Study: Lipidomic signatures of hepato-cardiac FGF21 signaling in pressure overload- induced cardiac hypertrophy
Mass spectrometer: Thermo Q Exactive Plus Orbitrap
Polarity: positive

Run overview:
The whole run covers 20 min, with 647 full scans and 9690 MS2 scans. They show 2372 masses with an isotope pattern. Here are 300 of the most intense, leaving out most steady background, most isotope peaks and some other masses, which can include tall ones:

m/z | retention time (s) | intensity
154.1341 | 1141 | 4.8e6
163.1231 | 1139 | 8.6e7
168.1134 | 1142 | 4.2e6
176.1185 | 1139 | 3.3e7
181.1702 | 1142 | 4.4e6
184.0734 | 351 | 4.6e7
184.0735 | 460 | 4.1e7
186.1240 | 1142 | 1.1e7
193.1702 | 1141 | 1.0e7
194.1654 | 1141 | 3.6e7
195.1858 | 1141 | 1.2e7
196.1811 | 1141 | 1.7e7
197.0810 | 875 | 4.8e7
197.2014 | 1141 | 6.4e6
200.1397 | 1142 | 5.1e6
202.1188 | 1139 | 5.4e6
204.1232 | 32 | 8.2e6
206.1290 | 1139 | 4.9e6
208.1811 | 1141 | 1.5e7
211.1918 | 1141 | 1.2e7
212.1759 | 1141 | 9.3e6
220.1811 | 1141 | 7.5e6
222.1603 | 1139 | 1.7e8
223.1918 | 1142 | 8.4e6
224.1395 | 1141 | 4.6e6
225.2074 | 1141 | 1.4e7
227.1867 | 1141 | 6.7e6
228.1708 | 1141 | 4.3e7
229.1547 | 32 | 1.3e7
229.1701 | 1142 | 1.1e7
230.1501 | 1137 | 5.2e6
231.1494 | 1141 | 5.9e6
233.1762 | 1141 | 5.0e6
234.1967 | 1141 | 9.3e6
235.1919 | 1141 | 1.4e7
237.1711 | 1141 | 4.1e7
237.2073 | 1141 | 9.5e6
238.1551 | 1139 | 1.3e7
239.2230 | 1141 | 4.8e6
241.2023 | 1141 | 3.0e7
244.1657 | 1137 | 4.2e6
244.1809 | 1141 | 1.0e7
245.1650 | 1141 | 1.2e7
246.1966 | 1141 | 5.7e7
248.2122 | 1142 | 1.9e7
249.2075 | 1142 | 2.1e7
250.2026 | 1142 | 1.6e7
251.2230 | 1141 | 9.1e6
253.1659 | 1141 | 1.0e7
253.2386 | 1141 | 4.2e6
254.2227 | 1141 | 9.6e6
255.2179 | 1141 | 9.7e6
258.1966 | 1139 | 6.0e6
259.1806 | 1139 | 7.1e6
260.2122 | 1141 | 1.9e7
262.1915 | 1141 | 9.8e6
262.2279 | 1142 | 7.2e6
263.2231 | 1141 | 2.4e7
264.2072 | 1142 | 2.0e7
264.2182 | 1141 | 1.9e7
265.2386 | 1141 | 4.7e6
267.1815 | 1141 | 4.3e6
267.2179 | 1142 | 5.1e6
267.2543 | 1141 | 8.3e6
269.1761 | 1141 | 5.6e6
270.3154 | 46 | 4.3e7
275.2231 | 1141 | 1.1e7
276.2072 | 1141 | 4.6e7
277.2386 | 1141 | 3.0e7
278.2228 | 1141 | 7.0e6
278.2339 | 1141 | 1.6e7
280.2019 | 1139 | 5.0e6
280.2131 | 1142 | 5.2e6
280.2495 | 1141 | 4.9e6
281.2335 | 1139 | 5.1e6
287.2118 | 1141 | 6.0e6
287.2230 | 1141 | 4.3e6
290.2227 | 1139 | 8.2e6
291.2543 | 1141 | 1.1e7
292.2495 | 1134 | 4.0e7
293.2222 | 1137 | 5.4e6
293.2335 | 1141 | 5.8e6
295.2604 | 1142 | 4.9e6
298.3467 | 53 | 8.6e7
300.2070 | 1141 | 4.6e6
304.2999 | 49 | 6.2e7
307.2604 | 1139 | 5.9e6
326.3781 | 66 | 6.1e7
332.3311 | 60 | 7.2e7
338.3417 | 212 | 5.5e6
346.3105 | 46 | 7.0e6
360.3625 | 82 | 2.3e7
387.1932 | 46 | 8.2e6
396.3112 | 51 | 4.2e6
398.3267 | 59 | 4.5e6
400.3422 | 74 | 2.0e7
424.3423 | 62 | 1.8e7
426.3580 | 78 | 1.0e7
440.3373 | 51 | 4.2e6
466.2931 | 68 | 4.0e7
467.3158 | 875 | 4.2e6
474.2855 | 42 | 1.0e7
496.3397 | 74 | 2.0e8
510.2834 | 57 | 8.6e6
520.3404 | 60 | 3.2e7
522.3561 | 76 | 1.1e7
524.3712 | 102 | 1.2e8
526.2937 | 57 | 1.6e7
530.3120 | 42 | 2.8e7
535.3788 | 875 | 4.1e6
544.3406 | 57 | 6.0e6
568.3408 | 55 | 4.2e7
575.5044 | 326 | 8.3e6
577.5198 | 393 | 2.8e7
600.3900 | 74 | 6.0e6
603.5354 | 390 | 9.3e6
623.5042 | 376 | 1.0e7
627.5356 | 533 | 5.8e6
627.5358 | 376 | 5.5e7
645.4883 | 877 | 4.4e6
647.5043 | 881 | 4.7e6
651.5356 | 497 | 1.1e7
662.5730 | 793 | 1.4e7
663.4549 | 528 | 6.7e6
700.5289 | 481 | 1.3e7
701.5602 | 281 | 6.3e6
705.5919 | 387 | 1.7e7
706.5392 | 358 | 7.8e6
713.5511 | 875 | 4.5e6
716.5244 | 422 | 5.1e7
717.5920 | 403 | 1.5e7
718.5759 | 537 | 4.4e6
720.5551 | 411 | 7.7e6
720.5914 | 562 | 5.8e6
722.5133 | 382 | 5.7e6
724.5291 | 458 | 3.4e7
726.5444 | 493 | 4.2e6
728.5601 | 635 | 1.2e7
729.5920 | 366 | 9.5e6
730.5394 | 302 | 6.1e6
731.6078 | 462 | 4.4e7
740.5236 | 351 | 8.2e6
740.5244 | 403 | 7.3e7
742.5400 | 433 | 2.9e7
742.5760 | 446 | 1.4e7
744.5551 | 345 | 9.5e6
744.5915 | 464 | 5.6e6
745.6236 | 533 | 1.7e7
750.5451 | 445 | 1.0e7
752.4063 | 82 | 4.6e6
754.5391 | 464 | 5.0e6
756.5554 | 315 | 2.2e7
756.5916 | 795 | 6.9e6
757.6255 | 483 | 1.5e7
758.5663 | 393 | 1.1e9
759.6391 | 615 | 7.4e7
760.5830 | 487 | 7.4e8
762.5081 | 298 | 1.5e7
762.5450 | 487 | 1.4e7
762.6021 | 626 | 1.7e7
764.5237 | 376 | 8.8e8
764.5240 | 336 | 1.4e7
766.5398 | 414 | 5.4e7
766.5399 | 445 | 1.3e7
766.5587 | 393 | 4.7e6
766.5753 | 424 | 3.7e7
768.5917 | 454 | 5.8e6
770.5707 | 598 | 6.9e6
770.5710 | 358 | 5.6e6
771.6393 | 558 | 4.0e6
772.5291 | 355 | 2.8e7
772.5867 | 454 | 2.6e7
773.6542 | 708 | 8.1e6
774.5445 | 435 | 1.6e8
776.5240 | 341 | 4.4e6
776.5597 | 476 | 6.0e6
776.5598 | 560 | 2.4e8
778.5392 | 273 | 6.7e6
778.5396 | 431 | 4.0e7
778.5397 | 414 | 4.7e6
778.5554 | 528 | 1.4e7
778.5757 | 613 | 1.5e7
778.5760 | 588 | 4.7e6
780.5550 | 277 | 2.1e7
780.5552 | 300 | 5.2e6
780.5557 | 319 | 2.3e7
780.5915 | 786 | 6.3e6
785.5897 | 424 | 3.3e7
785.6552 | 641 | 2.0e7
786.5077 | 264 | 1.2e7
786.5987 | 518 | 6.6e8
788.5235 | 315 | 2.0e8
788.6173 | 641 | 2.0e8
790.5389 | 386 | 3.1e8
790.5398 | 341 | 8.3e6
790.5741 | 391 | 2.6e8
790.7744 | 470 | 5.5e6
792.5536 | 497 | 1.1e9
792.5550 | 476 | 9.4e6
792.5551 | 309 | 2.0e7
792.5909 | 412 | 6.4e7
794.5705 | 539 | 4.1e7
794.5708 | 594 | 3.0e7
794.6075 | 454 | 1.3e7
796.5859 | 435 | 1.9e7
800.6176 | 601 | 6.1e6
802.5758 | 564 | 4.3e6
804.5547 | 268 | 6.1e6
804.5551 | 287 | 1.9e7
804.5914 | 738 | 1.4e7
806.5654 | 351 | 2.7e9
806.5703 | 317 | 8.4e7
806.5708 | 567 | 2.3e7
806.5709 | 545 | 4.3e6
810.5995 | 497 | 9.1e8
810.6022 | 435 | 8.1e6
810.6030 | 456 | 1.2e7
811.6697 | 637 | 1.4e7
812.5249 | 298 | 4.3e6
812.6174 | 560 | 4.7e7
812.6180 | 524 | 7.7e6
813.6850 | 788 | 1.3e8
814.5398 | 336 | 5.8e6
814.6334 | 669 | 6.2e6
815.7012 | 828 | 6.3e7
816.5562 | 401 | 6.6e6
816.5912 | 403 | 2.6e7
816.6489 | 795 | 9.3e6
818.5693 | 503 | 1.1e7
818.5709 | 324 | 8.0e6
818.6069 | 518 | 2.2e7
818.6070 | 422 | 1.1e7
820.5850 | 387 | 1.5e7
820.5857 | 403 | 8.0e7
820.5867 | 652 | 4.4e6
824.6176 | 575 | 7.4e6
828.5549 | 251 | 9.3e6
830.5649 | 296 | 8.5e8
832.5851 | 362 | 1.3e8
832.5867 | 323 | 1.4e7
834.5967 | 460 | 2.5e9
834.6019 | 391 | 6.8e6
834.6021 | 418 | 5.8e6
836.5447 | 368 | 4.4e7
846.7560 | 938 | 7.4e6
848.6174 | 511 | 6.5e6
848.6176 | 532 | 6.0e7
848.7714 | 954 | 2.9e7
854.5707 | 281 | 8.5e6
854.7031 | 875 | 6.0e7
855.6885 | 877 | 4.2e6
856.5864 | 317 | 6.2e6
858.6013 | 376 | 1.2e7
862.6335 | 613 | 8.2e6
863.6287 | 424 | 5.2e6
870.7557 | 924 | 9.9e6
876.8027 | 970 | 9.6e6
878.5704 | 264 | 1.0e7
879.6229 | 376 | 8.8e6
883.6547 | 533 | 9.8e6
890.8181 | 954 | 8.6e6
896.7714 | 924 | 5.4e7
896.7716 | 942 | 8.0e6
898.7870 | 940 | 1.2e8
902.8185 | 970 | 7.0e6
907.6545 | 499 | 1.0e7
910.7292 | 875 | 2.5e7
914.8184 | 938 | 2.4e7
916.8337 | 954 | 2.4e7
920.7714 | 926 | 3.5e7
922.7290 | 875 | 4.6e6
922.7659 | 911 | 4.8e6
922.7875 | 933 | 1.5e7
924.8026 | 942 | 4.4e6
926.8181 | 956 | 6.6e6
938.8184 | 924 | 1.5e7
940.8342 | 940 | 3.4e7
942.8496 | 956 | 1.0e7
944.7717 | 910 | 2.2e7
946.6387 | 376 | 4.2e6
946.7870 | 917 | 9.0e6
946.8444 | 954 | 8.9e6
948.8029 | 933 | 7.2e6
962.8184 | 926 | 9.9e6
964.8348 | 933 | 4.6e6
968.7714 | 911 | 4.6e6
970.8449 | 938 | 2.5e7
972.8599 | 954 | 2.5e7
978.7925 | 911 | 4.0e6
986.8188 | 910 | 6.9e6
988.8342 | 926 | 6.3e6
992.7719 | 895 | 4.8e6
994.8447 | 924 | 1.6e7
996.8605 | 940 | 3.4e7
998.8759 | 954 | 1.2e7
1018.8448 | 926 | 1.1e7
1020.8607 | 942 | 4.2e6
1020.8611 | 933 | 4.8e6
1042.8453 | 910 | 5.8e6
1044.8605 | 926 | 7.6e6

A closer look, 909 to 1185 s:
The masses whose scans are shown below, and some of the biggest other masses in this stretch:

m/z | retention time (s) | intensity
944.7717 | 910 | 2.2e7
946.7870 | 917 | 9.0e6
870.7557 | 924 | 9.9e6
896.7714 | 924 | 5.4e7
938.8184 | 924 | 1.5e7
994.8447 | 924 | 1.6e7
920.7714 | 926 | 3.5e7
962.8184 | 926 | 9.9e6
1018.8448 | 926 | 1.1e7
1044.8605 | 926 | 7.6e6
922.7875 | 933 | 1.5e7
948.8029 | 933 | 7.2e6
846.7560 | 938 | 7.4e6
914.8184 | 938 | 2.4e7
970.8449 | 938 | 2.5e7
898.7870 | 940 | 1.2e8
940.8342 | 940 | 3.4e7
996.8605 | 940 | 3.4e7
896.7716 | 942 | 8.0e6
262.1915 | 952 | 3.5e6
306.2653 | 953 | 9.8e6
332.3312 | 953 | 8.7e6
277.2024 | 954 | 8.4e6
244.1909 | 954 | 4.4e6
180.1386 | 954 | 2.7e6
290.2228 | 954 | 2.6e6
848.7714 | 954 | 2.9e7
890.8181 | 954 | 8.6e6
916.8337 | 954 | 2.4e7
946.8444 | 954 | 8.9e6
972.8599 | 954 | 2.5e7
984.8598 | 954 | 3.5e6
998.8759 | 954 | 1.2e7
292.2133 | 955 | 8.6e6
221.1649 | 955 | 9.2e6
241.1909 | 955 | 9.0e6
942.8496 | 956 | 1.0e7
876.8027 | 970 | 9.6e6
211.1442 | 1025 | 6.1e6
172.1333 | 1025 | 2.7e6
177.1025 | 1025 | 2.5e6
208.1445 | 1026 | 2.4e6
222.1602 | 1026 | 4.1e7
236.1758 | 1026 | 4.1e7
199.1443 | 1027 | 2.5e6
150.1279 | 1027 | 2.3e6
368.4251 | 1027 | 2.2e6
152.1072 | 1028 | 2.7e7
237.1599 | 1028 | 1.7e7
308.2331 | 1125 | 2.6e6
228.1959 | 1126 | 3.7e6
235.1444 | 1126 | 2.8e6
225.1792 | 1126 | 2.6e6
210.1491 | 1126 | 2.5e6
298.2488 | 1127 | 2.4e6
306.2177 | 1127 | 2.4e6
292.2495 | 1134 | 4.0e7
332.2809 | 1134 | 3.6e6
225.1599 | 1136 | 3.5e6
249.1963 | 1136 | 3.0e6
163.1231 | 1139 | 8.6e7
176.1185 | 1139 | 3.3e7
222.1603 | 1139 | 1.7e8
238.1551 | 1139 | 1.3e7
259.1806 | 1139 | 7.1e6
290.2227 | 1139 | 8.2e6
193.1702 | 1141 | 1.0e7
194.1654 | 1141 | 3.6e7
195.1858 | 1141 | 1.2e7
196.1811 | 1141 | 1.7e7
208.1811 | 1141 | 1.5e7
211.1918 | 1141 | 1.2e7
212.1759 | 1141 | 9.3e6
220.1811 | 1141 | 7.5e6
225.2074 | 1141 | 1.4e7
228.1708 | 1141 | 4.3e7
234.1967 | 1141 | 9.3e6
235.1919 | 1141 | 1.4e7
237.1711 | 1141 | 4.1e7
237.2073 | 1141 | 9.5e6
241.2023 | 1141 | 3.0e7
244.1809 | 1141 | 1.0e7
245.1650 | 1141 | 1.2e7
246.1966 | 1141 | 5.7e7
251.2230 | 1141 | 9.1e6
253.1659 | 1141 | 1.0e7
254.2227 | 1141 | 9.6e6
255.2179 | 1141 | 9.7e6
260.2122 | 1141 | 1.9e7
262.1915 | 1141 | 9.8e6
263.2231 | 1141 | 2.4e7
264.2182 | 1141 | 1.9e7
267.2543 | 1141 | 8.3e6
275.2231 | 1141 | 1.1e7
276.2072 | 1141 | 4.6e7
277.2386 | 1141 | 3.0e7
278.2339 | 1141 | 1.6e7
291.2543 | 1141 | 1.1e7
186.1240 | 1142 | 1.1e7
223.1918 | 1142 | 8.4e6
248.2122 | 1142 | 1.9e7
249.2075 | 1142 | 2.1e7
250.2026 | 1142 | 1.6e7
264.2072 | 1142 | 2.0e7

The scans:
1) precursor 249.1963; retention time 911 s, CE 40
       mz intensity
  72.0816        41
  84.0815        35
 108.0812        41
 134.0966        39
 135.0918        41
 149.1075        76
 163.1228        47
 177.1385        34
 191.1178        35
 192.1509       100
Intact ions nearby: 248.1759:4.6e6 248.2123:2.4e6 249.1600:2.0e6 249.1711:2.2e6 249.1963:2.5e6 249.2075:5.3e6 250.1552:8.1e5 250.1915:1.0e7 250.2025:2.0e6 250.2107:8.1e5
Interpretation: Low-mass fragments fit 149.1075 C9H13N2+, 108.0812 C7H10N+, 84.0815 C5H10N+, 72.0816 C4H10N+. Commonly read as 84.0815 (lysine or pipecolate immonium), though other structures fit. The spectrum may be mixed.

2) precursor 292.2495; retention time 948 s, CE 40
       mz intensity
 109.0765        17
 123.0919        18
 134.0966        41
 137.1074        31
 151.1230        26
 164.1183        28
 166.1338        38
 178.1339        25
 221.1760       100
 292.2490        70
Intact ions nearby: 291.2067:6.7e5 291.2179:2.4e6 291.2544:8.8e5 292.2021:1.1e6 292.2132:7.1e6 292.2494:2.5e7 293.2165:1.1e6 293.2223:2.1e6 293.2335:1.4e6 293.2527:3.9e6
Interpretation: Low-mass fragments fit 137.1074 C8H13N2+, 123.0919 C7H11N2+, 109.0765 C6H9N2+.

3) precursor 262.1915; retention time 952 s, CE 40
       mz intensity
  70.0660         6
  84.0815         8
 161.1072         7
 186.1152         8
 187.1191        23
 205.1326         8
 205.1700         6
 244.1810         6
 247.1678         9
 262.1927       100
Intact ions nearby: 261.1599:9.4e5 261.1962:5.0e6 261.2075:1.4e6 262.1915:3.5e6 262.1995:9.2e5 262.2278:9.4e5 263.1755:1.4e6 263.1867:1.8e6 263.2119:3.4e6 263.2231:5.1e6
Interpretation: Low-mass fragments fit 84.0815 C5H10N+, 70.0660 C4H8N+. Commonly read as 84.0815 (lysine or pipecolate immonium), 70.0660 (proline immonium), though other structures fit. The spectrum may be mixed.

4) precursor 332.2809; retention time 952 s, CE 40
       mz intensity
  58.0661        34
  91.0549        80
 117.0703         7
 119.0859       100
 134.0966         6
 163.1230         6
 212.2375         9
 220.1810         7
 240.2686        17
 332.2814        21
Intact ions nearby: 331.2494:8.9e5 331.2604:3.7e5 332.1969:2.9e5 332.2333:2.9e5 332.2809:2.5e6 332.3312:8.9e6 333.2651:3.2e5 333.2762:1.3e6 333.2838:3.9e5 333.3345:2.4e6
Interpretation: Low-mass fragments fit 119.0859 C9H11+, 117.0703 C9H9+, 91.0549 C7H7+, 58.0661 C3H8N+. Commonly read as 91.0549 (benzyl or tropylium), though other structures fit. Ranked ion formulas (unconfirmed): C18H38NO4+, score 0.45. The spectrum may be mixed.

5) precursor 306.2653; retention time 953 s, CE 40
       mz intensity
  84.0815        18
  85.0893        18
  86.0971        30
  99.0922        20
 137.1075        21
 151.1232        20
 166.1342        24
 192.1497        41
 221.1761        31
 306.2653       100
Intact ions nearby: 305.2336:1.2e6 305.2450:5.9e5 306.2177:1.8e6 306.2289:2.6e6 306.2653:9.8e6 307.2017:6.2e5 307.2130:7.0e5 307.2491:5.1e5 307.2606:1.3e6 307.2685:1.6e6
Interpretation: Low-mass fragments fit 166.1342 C9H16N3+, 151.1232 C9H15N2+, 137.1075 C8H13N2+, 99.0922 C5H11N2+, 86.0971 C5H12N+, 84.0815 C5H10N+. Commonly read as 86.0971 (leucine or isoleucine immonium), 84.0815 (lysine or pipecolate immonium), though other structures fit.

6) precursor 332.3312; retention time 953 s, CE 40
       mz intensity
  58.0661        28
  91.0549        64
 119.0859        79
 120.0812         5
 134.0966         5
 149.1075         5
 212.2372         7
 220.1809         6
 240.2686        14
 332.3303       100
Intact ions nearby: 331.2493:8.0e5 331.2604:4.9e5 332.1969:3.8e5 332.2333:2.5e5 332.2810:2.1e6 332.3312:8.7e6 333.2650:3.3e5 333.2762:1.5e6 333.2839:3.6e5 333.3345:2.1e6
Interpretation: Ranked ion formulas (unconfirmed): C23H42N+, score 0.83. If C23H42N+: fragments: 119.0859 C9H11+, 91.0549 C7H7+, 58.0661 C3H8N+.

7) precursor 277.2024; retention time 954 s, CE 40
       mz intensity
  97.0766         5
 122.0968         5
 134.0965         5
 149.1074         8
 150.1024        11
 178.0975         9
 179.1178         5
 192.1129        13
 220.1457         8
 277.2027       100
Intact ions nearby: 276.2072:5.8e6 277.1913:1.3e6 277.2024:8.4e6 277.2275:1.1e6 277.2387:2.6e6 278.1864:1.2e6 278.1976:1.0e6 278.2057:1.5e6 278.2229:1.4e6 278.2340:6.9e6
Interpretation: Low-mass fragments fit 149.1074 C9H13N2+, 97.0766 C5H9N2+.

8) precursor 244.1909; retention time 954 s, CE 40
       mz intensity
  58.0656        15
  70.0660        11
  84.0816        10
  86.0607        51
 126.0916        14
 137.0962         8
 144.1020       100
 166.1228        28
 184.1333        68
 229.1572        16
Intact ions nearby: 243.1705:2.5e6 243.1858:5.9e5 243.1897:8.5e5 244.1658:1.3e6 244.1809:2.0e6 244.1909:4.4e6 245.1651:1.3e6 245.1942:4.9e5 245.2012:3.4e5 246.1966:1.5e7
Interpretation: Low-mass fragments fit 86.0607 C4H8NO+, 84.0816 C5H10N+, 70.0660 C4H8N+, 58.0656 C3H8N+.

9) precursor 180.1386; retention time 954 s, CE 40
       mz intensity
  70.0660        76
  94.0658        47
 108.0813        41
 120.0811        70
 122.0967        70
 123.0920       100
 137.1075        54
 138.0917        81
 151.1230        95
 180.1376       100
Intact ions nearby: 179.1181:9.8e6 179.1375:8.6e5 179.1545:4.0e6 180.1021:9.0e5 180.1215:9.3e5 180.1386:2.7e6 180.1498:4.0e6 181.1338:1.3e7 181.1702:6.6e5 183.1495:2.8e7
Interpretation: Ion formula probably C11H18NO+. Confidence 0.52. The spectrum may be mixed.
Peaks: 70.0660 C4H8N+ | 94.0658 C6H8N+ | 108.0813 C7H10N+ | 138.0917 C8H12NO+ | 180.1376 C11H18NO+ (precursor)

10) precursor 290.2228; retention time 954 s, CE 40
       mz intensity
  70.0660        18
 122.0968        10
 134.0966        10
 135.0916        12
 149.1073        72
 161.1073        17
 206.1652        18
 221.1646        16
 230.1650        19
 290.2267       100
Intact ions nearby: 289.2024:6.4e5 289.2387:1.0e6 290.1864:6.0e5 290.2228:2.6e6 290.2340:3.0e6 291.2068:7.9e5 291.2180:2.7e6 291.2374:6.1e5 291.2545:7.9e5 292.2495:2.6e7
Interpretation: Low-mass fragments fit 70.0660 C4H8N+. Commonly read as 70.0660 (proline immonium), though other structures fit. The spectrum may be mixed.

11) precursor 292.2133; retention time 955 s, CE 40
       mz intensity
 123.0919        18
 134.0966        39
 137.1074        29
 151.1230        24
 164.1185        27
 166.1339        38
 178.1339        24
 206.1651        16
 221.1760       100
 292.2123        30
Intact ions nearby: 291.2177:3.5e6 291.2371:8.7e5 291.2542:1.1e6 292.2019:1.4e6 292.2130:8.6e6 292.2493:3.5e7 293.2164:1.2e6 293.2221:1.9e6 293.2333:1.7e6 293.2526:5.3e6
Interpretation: Low-mass fragments fit 164.1185 C9H14N3+, 137.1074 C8H13N2+, 123.0919 C7H11N2+. The spectrum may be mixed.

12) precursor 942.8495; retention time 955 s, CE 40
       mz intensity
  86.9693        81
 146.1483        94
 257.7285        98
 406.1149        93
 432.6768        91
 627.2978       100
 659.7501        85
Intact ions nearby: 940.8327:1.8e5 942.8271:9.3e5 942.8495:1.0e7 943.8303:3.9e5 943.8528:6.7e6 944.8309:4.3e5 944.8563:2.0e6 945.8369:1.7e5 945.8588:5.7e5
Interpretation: Ion formula probably C60H112NO6+. Some main peaks are unassigned, so the spectrum may be mixed.

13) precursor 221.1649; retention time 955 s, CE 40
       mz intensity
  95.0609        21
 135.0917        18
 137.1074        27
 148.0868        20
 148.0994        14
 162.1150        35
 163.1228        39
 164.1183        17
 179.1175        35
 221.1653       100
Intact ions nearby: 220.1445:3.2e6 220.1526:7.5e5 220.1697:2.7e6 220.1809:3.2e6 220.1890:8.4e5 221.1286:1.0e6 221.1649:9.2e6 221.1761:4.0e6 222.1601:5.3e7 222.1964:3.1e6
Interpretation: Ion formula probably C13H21N2O+. This ion alone may not settle the call. Confidence 0.67.
Peaks: 95.0609 C5H7N2+ | 137.1074 C8H13N2+ | 148.0994 C9H12N2+• | 162.1150 C10H14N2+• | 221.1653 C13H21N2O+ (precursor)

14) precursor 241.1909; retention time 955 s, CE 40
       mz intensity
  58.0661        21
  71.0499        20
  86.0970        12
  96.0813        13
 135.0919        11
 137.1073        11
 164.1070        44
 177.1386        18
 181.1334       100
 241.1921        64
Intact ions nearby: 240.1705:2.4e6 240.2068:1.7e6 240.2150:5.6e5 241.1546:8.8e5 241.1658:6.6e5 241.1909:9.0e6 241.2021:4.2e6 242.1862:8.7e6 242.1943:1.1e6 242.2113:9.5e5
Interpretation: Ion formula probably C13H25N2O2+. This ion alone may not settle the call. Confidence 0.87.
Peaks: 58.0661 C3H8N+ | 71.0499 C4H7O+ | 86.0970 C5H12N+ | 96.0813 C6H10N+ | 137.1073 C8H13N2+ | 164.1070 C10H14NO+ | 177.1386 C11H17N2+ | 241.1921 C13H25N2O2+ (precursor)

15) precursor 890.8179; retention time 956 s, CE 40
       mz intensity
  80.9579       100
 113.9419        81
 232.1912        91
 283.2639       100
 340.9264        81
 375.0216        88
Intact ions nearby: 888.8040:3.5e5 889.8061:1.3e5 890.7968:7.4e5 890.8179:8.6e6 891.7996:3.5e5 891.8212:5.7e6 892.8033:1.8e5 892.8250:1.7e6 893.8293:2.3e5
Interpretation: Ion formula probably C56H108NO6+. Some main peaks are unassigned, so the spectrum may be mixed.

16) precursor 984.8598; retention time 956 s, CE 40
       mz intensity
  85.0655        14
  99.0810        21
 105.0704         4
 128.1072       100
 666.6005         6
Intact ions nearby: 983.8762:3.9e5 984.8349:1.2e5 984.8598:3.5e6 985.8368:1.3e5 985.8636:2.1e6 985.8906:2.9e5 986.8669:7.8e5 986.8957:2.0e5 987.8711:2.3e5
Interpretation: Low-mass fragments fit 99.0810 C6H11O+, 85.0655 C5H9O+.

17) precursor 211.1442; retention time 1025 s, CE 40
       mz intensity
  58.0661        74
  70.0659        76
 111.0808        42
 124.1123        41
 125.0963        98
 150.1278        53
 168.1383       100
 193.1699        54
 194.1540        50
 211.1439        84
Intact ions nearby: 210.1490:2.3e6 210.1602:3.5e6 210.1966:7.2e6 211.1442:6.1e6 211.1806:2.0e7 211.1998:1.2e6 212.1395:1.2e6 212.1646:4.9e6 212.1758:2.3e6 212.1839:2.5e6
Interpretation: Composition C11H19N2O2+; not identified further. Confidence 0.92.
Peaks: 58.0661 C3H8N+ | 70.0659 C4H8N+ | 111.0808 C7H11O+ | 124.1123 C8H14N+ | 125.0963 C8H13O+ | 150.1278 C10H16N+ | 168.1383 C10H18NO+ | 211.1439 C11H19N2O2+ (precursor)

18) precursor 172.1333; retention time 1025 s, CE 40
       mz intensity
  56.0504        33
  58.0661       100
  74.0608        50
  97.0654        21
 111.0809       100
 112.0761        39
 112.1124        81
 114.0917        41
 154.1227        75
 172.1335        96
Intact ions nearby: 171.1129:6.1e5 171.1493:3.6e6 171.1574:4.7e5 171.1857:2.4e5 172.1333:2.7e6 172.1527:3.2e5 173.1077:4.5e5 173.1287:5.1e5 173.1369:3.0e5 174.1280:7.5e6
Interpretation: Composition C9H18NO2+; not identified further. Confidence 0.96.
Peaks: 56.0504 C3H6N+ | 58.0661 C3H8N+ | 74.0608 C3H8NO+ | 97.0654 C6H9O+ | 111.0809 C7H11O+ | 112.0761 C6H10NO+ | 112.1124 C7H14N+ | 114.0917 C6H12NO+ | 154.1227 C9H16NO+ | 172.1335 C9H18NO2+ (precursor)

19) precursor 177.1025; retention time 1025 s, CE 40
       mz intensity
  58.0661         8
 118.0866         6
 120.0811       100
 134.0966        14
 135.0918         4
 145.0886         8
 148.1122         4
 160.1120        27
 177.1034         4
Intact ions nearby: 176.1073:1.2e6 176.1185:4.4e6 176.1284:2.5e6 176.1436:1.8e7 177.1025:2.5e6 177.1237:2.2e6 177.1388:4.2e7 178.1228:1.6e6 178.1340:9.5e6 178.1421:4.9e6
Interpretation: Composition C10H13N2O+; not identified further. Confidence 0.95.
Peaks: 58.0661 C3H8N+ | 177.1034 C10H13N2O+ (precursor)

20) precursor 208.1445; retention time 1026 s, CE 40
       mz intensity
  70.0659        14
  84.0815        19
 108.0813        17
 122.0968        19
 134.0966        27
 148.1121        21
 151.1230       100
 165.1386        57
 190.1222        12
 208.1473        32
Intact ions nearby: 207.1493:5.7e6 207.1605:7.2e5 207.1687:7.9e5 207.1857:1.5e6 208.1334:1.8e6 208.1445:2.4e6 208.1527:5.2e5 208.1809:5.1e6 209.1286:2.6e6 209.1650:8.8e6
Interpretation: Composition C11H18N3O+; not identified further. This ion alone may not settle the call. Confidence 0.91.
Peaks: 70.0659 C4H8N+ | 84.0815 C5H10N+ | 108.0813 C7H10N+ | 148.1121 C10H14N+ | 151.1230 C9H15N2+ | 165.1386 C10H17N2+ | 208.1473 C11H18N3O+ (precursor)

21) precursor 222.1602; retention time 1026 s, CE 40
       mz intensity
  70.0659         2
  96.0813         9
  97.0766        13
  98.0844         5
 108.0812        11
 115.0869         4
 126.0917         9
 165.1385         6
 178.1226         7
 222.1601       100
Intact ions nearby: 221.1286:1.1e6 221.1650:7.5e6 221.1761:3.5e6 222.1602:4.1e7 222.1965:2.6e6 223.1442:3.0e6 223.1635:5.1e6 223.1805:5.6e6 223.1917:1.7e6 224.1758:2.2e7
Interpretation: Ion formula probably C12H20N3O+. Confidence 0.52.
Peaks: 70.0659 C4H8N+ | 96.0813 C6H10N+ | 97.0766 C5H9N2+ | 108.0812 C7H10N+ | 115.0869 C5H11N2O+ | 126.0917 C7H12NO+ | 222.1601 C12H20N3O+ (precursor)

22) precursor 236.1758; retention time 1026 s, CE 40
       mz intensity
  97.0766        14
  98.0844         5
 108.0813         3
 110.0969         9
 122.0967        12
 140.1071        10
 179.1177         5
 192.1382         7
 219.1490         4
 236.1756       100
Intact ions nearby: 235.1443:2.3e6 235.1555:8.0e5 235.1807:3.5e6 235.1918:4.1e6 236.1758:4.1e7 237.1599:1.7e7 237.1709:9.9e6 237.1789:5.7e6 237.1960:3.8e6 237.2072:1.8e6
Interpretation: Composition C13H22N3O+; not identified further. This ion alone may not settle the call. Confidence 0.94.
Peaks: 97.0766 C5H9N2+ | 108.0813 C7H10N+ | 110.0969 C7H12N+ | 140.1071 C8H14NO+ | 236.1756 C13H22N3O+ (precursor)

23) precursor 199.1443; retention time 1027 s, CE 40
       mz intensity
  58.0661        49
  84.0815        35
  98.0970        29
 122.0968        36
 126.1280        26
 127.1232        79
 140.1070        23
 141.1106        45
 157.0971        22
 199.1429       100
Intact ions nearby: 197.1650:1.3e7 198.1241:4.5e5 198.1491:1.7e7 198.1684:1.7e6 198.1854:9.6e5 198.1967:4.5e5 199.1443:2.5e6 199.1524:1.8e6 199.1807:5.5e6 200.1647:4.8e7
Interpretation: Composition C10H19N2O2+; not identified further. Confidence 0.93.
Peaks: 58.0661 C3H8N+ | 84.0815 C5H10N+ | 98.0970 C6H12N+ | 126.1280 C8H16N+ | 127.1232 C7H15N2+ | 140.1070 C8H14NO+ | 157.0971 C7H13N2O2+ | 199.1429 C10H19N2O2+ (precursor)

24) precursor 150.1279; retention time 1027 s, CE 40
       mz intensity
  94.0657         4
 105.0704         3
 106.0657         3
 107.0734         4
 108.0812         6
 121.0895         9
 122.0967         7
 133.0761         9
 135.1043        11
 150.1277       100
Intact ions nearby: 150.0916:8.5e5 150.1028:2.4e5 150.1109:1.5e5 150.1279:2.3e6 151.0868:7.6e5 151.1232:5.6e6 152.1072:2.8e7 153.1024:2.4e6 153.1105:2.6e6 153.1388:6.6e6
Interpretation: Composition C10H16N+; not identified further. Confidence 1.00.
Peaks: 94.0657 C6H8N+ | 105.0704 C8H9+ | 106.0657 C7H8N+ | 107.0734 C7H9N+• | 108.0812 C7H10N+ | 121.0895 C8H11N+• | 150.1277 C10H16N+ (precursor)

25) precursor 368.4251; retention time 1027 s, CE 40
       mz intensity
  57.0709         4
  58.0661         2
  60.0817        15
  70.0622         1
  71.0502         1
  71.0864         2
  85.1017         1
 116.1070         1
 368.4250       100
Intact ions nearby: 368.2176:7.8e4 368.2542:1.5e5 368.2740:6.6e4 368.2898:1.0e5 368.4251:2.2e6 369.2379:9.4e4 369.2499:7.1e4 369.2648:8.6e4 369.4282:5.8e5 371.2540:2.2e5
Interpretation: Composition C25H54N+; not identified further. Confidence 0.99. Likely class: Organonitrogen compounds.
Peaks: 57.0709 C4H9+ | 58.0661 C3H8N+ | 60.0817 C3H10N+ | 71.0864 C5H11+ | 85.1017 C6H13+ | 368.4250 C25H54N+ (precursor)

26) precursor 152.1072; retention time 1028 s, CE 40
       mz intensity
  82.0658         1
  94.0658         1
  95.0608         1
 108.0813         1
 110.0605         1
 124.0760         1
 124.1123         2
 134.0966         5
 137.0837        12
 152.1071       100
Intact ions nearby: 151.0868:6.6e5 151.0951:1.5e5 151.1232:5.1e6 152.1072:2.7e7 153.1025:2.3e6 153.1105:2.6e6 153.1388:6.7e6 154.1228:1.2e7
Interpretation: Composition C9H14NO+; not identified further. Confidence 1.00.
Peaks: 82.0658 C5H8N+ | 94.0658 C6H8N+ | 108.0813 C7H10N+ | 110.0605 C6H8NO+ | 124.0760 C7H10NO+ | 124.1123 C8H14N+ | 137.0837 C8H11NO+• | 152.1071 C9H14NO+ (precursor)

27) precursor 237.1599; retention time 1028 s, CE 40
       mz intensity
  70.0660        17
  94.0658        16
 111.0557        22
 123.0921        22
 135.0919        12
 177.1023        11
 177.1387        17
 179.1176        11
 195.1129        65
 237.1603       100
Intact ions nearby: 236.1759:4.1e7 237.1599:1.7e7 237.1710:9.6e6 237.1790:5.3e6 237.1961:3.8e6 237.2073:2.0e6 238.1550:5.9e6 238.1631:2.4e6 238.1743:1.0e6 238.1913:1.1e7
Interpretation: Composition C13H21N2O2+; not identified further. This ion alone may not settle the call. Confidence 0.96.
Peaks: 70.0660 C4H8N+ | 94.0658 C6H8N+ | 111.0557 C5H7N2O+ | 123.0921 C7H11N2+ | 177.1023 C10H13N2O+ | 177.1387 C11H17N2+ | 195.1129 C10H15N2O2+ | 237.1603 C13H21N2O2+ (precursor)

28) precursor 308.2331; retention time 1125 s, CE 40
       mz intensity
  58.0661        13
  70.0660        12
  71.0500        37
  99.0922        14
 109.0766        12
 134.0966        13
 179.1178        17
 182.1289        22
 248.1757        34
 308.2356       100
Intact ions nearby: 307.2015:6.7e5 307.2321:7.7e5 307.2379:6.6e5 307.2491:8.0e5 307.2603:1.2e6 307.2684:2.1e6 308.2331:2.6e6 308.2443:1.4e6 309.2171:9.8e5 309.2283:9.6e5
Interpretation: Low-mass fragments fit 109.0766 C6H9N2+, 99.0922 C5H11N2+, 71.0500 C4H7O+, 70.0660 C4H8N+, 58.0661 C3H8N+. Commonly read as 70.0660 (proline immonium), though other structures fit. The spectrum may be mixed.

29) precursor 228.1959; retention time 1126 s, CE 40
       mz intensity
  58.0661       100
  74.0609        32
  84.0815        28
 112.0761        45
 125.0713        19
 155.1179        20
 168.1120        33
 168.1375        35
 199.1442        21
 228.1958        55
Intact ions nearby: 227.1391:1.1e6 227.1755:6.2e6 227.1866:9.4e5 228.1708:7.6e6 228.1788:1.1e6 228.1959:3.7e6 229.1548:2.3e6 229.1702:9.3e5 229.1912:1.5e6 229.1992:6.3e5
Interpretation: Ion formula probably C13H26NO2+. Confidence 0.58. The spectrum may be mixed.
Peaks: 58.0661 C3H8N+ | 74.0609 C3H8NO+ | 84.0815 C5H10N+ | 112.0761 C6H10NO+ | 228.1958 C13H26NO2+ (precursor)

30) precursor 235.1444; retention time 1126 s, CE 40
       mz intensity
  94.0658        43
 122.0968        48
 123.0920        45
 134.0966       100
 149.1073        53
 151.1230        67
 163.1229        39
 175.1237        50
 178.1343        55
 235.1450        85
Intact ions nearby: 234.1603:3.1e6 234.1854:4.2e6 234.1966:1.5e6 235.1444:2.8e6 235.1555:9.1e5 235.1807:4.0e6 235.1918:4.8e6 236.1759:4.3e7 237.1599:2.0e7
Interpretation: Ion formula probably C13H19N2O2+. This spectrum alone may not be enough to confirm it. Confidence 0.70. The spectrum may be mixed.
Peaks: 94.0658 C6H8N+ | 123.0920 C7H11N2+ | 149.1073 C9H13N2+ | 151.1230 C9H15N2+ | 163.1229 C10H15N2+ | 175.1237 C11H15N2+ | 235.1450 C13H19N2O2+ (precursor)

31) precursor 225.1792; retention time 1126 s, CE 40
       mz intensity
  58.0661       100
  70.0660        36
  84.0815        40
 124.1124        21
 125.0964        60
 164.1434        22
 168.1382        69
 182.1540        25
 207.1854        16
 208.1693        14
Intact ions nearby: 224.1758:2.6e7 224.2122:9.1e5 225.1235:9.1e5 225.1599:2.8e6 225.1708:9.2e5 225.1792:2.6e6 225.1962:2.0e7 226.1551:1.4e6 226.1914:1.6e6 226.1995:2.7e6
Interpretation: Unknown. The spectrum may be mixed.

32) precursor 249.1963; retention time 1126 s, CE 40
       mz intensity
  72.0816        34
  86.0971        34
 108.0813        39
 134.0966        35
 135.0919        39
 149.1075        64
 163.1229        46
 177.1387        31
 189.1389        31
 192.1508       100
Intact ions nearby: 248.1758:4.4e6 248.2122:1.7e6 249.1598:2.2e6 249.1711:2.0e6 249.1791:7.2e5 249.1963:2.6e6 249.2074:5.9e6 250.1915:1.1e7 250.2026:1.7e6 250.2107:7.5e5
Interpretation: Low-mass fragments fit 149.1075 C9H13N2+, 108.0813 C7H10N+, 86.0971 C5H12N+, 72.0816 C4H10N+. Commonly read as 86.0971 (leucine or isoleucine immonium), though other structures fit. The spectrum may be mixed.

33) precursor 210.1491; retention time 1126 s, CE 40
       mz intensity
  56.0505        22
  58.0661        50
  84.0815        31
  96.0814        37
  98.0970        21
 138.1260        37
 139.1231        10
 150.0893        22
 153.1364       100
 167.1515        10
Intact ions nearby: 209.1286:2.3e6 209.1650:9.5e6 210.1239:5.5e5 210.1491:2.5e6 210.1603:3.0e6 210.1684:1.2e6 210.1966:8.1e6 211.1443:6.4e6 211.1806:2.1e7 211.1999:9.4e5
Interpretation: Ion formula probably C12H20NO2+. This spectrum alone may not be enough to confirm it. The spectrum may be mixed.

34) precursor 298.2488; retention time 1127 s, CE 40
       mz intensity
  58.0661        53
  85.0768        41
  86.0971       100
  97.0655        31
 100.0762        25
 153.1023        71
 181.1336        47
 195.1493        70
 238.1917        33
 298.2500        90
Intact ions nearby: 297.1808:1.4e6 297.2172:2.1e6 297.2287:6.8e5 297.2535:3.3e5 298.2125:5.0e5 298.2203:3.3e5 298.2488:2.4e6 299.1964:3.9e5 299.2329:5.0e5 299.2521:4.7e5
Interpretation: Low-mass fragments fit 100.0762 C5H10NO+, 97.0655 C6H9O+, 86.0971 C5H12N+, 85.0768 C4H9N2+, 58.0661 C3H8N+. Commonly read as 86.0971 (leucine or isoleucine immonium), though other structures fit.

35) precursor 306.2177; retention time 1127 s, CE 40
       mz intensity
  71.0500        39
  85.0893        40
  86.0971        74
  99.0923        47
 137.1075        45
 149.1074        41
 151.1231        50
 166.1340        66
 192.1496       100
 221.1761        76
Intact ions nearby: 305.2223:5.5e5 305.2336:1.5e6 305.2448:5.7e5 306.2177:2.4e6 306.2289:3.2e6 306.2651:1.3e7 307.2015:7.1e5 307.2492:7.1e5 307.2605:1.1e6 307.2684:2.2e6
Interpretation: Low-mass fragments fit 151.1231 C9H15N2+, 149.1074 C9H13N2+, 137.1075 C8H13N2+, 99.0923 C5H11N2+, 86.0971 C5H12N+, 71.0500 C4H7O+. Commonly read as 86.0971 (leucine or isoleucine immonium), though other structures fit. The spectrum may be mixed.

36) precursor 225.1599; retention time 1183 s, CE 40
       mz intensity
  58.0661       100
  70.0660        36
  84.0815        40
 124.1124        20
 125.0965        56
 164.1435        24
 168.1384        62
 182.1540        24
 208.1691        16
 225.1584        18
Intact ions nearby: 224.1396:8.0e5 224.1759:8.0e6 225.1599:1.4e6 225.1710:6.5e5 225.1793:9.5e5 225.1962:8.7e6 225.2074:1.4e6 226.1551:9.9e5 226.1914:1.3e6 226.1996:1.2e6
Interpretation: Composition C12H21N2O2+; not identified further. This ion alone may not settle the call. Confidence 0.95.
Peaks: 58.0661 C3H8N+ | 70.0660 C4H8N+ | 84.0815 C5H10N+ | 124.1124 C8H14N+ | 125.0965 C8H13O+ | 164.1435 C11H18N+ | 168.1384 C10H18NO+ | 182.1540 C11H20NO+ | 225.1584 C12H21N2O2+ (precursor)

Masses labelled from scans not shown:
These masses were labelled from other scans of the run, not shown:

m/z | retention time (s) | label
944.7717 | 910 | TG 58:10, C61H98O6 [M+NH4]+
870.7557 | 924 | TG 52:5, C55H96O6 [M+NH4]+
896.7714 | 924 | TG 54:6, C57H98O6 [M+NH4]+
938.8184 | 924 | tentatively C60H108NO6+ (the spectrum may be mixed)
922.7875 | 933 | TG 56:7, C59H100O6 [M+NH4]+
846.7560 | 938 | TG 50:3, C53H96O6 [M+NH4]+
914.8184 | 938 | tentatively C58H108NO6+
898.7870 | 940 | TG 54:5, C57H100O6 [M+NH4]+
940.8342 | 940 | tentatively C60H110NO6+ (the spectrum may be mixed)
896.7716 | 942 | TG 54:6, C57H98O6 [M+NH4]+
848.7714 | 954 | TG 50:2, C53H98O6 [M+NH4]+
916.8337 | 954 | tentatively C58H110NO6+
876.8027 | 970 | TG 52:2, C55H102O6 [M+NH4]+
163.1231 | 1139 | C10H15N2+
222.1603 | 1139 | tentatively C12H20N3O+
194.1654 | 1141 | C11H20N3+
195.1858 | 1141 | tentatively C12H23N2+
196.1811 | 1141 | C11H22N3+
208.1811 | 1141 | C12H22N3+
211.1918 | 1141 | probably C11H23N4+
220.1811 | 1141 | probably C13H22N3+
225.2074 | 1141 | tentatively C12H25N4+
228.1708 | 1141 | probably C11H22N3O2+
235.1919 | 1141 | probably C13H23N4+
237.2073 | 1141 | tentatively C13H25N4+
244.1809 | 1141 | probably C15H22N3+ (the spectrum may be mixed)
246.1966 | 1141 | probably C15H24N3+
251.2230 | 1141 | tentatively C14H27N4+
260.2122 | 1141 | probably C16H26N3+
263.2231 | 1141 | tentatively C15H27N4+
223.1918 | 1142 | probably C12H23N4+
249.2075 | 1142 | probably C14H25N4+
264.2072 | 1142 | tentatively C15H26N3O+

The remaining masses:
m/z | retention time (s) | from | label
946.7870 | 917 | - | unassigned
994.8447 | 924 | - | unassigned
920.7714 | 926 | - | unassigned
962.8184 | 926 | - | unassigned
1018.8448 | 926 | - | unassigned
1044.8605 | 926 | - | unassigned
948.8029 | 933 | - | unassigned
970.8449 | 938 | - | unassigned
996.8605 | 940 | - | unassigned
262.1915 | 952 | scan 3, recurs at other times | unassigned (perhaps background, or a peak's tail)
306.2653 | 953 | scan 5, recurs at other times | unassigned (perhaps background, or a peak's tail)
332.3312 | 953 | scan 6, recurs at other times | unassigned (perhaps background, or a peak's tail)
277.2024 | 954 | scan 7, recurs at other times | unassigned (perhaps background, or a peak's tail)
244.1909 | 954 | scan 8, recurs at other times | unassigned (perhaps background, or a peak's tail)
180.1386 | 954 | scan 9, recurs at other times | tentatively C11H18NO+ (the spectrum may be mixed) (perhaps background, or a peak's tail)
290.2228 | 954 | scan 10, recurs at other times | unassigned (perhaps background, or a peak's tail)
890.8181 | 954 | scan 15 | tentatively C56H108NO6+ (the spectrum may be mixed)
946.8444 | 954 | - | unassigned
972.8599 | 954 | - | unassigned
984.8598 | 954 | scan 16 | unassigned
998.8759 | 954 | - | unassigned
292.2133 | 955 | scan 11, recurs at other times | unassigned (perhaps background, or a peak's tail)
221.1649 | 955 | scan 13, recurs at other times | tentatively C13H21N2O+ (perhaps background, or a peak's tail)
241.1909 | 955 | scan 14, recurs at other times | tentatively C13H25N2O2+ (perhaps background, or a peak's tail)
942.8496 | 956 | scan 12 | tentatively C60H112NO6+ (the spectrum may be mixed)
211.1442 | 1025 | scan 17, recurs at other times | C11H19N2O2+ (perhaps background, or a peak's tail)
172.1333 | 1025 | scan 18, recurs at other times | C9H18NO2+ (perhaps background, or a peak's tail)
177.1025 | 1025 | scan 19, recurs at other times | C10H13N2O+ (perhaps background, or a peak's tail)
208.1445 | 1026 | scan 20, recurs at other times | probably C11H18N3O+ (perhaps background, or a peak's tail)
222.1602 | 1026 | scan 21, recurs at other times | tentatively C12H20N3O+ (perhaps background, or a peak's tail)
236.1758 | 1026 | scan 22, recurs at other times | probably C13H22N3O+ (perhaps background, or a peak's tail)
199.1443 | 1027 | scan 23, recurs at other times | C10H19N2O2+ (perhaps background, or a peak's tail)
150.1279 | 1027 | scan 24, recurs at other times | C10H16N+ (perhaps background, or a peak's tail)
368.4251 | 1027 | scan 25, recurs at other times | C25H54N+ (perhaps background, or a peak's tail)
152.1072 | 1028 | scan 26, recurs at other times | C9H14NO+ (perhaps background, or a peak's tail)
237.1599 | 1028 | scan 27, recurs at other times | probably C13H21N2O2+ (perhaps background, or a peak's tail)
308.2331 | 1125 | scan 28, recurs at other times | unassigned (perhaps background, or a peak's tail)
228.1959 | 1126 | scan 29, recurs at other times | tentatively C13H26NO2+ (the spectrum may be mixed) (perhaps background, or a peak's tail)
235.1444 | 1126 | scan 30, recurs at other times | tentatively C13H19N2O2+ (the spectrum may be mixed) (perhaps background, or a peak's tail)
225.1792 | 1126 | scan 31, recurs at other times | unassigned (perhaps background, or a peak's tail)
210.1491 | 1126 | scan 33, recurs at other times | tentatively C12H20NO2+ (the spectrum may be mixed) (perhaps background, or a peak's tail)
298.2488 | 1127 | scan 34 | unassigned
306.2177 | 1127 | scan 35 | unassigned
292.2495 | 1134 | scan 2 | unassigned
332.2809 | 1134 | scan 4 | unassigned
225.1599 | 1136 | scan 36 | probably C12H21N2O2+
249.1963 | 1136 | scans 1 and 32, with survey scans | probably an isotope peak of 246.1966
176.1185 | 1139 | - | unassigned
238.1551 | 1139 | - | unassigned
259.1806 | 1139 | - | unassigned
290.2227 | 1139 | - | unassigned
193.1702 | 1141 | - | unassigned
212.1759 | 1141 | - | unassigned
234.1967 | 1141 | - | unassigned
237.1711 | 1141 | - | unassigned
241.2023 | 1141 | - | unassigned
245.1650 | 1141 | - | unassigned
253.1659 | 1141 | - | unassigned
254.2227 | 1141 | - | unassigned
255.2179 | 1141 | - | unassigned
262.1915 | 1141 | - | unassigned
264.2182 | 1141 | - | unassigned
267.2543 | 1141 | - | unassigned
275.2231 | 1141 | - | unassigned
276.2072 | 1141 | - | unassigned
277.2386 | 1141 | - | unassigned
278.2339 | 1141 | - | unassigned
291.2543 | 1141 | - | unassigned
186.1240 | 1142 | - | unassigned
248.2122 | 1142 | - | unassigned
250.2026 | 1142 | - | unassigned